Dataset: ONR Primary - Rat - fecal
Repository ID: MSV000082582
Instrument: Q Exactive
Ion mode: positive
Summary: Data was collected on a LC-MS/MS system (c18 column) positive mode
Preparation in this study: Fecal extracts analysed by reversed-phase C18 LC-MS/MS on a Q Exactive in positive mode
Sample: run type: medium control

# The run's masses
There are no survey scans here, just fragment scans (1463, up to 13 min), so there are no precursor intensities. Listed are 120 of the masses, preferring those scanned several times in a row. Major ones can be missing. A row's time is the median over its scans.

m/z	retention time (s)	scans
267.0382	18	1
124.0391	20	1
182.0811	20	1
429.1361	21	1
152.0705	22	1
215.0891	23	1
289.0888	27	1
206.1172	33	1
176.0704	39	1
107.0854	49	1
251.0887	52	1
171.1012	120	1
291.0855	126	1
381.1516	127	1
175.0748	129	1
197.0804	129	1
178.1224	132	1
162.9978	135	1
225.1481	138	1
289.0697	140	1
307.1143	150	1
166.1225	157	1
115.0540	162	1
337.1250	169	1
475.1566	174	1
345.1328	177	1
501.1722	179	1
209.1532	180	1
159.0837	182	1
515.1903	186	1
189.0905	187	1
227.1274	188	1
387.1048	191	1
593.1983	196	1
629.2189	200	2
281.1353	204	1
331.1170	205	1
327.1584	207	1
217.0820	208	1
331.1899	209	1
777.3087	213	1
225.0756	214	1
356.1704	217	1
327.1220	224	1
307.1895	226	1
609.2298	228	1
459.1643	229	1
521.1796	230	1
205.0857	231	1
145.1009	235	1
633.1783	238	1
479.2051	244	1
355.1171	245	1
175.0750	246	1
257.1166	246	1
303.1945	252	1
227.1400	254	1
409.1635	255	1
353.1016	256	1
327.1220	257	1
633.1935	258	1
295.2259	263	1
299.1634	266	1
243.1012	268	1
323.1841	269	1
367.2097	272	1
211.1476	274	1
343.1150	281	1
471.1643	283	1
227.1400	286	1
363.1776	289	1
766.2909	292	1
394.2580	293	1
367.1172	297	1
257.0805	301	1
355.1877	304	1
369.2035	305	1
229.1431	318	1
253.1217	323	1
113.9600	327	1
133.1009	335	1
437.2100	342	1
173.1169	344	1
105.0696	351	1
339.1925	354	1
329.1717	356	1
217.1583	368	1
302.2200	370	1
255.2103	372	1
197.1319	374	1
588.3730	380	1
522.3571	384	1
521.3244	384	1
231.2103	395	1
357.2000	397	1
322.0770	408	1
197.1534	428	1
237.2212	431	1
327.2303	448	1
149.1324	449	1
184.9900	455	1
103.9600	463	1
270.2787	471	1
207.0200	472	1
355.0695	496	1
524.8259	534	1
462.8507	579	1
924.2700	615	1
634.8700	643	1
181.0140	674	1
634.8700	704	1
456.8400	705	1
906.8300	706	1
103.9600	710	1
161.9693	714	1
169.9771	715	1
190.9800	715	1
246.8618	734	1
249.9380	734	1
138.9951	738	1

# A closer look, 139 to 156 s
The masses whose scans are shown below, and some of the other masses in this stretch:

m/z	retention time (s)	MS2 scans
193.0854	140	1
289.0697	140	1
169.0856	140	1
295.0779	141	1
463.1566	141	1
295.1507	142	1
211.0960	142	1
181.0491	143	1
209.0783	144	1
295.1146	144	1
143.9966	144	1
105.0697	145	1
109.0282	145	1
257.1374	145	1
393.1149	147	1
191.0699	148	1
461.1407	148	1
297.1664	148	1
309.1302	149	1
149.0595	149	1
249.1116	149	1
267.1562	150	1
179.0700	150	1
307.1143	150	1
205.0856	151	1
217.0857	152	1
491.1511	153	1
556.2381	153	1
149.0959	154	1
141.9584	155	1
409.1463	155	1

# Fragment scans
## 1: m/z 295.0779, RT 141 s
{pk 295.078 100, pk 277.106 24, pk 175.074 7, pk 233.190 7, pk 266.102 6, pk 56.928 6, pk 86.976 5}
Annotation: Ion formula probably C12H16NaO7+. This ion alone may not settle the call.

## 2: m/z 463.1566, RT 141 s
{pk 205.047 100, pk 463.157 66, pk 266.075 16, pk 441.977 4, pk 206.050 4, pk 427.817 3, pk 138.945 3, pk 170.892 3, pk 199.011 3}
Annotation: [M+Na]+ of C21H28O10; best candidate, uncertain: COc1cc(C(O)C(CO)Oc2c(OC)cc(C(O)C(O)CO)cc2OC)ccc1O.
Candidates for C21H28O10 [M+Na]+, with the chance of each: 58% COc1cc(C(O)C(CO)Oc2c(OC)cc(C(O)C(O)CO)cc2OC)ccc1O; 42% something else

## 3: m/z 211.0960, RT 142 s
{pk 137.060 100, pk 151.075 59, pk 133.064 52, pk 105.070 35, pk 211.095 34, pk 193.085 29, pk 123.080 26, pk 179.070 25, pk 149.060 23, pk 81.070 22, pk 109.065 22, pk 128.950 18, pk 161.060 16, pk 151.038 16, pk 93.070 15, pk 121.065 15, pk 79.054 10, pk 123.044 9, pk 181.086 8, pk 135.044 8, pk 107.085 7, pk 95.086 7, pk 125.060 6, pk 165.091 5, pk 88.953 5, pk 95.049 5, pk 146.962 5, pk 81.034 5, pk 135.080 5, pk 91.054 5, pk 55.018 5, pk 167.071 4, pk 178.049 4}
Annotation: The ion is C11H15O4+.

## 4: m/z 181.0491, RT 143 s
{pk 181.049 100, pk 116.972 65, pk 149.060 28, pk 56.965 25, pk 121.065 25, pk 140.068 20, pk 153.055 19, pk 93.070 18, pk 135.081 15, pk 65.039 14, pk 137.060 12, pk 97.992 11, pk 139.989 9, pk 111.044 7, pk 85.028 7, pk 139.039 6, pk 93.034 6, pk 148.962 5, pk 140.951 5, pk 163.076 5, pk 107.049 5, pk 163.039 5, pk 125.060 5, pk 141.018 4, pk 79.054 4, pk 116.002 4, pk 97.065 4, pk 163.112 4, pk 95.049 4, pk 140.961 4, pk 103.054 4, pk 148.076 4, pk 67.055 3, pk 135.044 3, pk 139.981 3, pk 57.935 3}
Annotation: The ion is C9H9O4+.

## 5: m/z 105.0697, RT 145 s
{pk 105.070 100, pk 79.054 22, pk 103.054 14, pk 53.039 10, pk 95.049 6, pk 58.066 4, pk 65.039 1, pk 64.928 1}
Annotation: The ion is C8H9+.

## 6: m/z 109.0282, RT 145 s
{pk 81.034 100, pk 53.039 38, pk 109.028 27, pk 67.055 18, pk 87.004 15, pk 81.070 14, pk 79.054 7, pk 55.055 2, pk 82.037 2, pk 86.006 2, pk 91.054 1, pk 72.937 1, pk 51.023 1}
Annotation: The ion is C6H5O2+.
Candidates, with the chance of each: 27% 1,4-benzoquinone, O=C1C=CC(=O)C=C1 as [M+H]+; 10% 5-Hydroxymethyl-2-furancarboxaldehyde, O=Cc1ccc(CO)o1 as [M+H-H2O]+; 6% 1,2-Benzoquinone, O=C1C=CC=CC1=O as [M+H]+; 57% something else

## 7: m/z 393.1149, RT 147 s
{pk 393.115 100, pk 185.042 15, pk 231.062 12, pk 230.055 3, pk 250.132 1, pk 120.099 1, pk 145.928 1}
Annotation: Ion C17H22NaO9+, likely [M+Na]+ of C17H22O9; structure open. Likely class: Organooxygen compounds.

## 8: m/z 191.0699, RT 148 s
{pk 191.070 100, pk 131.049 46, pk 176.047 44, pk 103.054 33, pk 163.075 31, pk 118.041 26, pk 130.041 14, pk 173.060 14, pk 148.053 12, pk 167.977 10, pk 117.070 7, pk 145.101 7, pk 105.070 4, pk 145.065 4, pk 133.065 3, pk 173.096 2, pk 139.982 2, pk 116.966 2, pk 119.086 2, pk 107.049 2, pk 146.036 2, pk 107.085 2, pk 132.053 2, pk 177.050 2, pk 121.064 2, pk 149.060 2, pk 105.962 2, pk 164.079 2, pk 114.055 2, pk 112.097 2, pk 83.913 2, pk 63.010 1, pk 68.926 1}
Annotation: The ion is C11H11O3+.

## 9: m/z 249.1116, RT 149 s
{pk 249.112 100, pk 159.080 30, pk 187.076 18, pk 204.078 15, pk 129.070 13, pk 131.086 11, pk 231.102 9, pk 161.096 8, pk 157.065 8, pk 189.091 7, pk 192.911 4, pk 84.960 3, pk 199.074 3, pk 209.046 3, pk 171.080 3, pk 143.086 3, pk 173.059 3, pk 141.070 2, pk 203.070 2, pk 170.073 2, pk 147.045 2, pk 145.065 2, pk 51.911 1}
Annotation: The ion is C14H17O4+.

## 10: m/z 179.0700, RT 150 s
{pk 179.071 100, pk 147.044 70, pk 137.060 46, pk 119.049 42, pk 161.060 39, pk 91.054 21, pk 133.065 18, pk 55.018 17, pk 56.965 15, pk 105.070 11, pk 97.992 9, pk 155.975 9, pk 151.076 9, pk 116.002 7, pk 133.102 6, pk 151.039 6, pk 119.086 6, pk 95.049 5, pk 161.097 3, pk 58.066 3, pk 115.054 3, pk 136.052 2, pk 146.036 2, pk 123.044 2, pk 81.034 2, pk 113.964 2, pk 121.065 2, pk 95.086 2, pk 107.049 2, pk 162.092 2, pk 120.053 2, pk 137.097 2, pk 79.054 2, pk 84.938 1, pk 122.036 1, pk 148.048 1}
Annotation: C10H10O3, [M+H]+: Coniferyl aldehyde or an isomer (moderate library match). C(=CC=O)c1ccc(O)c(OC)c1. (Benzenoids / Phenols)

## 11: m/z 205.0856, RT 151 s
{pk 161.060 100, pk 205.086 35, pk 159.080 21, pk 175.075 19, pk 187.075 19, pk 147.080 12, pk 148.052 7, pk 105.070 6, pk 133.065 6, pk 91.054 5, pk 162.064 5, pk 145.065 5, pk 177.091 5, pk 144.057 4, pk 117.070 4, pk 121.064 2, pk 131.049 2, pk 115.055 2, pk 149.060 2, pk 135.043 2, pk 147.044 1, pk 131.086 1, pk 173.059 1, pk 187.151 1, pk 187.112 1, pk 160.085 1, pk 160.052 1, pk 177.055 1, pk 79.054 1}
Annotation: The ion is C12H13O3+.

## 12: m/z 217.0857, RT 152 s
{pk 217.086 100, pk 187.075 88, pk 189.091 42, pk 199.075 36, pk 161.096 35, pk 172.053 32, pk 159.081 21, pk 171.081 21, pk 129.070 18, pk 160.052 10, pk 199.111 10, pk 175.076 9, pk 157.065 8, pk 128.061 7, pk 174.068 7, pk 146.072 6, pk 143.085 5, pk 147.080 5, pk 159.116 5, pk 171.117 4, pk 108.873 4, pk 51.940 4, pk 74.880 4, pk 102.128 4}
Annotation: The ion is C13H13O3+.

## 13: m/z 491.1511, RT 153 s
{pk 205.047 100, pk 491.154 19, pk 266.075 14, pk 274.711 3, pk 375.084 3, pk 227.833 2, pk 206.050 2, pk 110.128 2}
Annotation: Ion C22H28NaO11+, likely [M+Na]+ of C22H28O11; structure open.
Candidates for C22H28O11 [M+Na]+, with the chance of each: 19% COc1cc(C(=O)C(CO)Oc2c(OC)cc(C(O)C(O)CO)cc2OC)cc(OC)c1O (in silico); 81% something else

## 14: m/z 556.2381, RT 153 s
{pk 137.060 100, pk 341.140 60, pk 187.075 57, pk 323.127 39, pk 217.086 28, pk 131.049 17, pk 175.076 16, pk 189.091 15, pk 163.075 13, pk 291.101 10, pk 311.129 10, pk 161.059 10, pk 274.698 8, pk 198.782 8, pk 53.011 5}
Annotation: COc1cc(C(O)C2COC(c3ccc(OC4OC(CO)C(O)C(O)C4O)c(OC)c3)C2CO)ccc1O or a close isomer (C26H34O12, [M+NH4]+). Likely class: Lignan glycosides.
Candidates for C26H34O12 [M+NH4]+, with the chance of each: 8% olivil 4-O-glucopyranoside, COc1cc(CC2(O)COC(c3ccc(OC4OC(CO)C(O)C(O)C4O)c(OC)c3)C2CO)ccc1O; 8% COc1cc(C(O)C2COC(c3ccc(OC4OC(CO)C(O)C(O)C4O)c(OC)c3)C2CO)ccc1O; 6% Olivil 4'-O-glucoside, COc1cc(C2OCC(O)(Cc3ccc(OC4OC(CO)C(O)C(O)C4O)c(OC)c3)C2CO)ccc1O; 5% COc1cc2c(cc1O)CC(O)(CO)C(CO)C2c1ccc(OC2OC(CO)C(O)C(O)C2O)c(OC)c1; 4% Tanegoside (Not validated), COc1cc(C2OCC(C(OC3OC(CO)C(O)C(O)C3O)c3ccc(O)c(OC)c3)C2CO)ccc1O; 69% something else

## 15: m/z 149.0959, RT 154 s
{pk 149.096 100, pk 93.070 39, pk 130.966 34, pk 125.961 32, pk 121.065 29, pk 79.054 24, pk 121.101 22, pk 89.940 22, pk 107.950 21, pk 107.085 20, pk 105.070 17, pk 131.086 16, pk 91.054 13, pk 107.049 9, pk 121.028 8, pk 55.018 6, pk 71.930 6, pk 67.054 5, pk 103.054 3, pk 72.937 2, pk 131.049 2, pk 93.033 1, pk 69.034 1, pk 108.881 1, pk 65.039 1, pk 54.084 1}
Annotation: The ion is C10H13O+.

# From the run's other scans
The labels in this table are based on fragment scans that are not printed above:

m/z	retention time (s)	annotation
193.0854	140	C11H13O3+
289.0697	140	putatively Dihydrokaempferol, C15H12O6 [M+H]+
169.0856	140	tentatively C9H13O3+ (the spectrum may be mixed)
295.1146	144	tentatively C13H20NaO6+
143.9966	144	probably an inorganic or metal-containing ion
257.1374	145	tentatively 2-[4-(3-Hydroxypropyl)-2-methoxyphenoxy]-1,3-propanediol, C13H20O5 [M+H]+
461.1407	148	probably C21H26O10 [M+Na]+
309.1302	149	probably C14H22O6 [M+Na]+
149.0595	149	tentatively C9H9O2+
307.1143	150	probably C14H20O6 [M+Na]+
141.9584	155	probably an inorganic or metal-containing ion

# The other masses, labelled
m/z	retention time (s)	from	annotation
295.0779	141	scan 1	tentatively C12H16NaO7+
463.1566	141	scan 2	tentatively COc1cc(C(O)C(CO)Oc2c(OC)cc(C(O)C(O)CO)cc2OC)ccc1O, C21H28O10 [M+Na]+
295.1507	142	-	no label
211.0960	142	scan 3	C11H15O4+
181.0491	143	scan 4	probably C9H9O4+
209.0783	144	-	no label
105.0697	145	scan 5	C8H9+
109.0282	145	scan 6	C6H5O2+
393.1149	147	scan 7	probably C17H22O9 [M+Na]+
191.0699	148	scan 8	C11H11O3+
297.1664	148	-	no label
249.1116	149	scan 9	C14H17O4+
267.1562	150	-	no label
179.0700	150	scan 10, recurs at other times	tentatively Coniferyl aldehyde or an isomer, C10H10O3 [M+H]+ (perhaps background, or a peak's tail)
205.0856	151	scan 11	C12H13O3+
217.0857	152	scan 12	C13H13O3+
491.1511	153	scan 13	probably C22H28O11 [M+Na]+
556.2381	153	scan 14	COc1cc(C(O)C2COC(c3ccc(OC4OC(CO)C(O)C(O)C4O)c(OC)c3)C2CO)ccc1O or an isomer, C26H34O12 [M+NH4]+
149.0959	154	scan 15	C10H13O+
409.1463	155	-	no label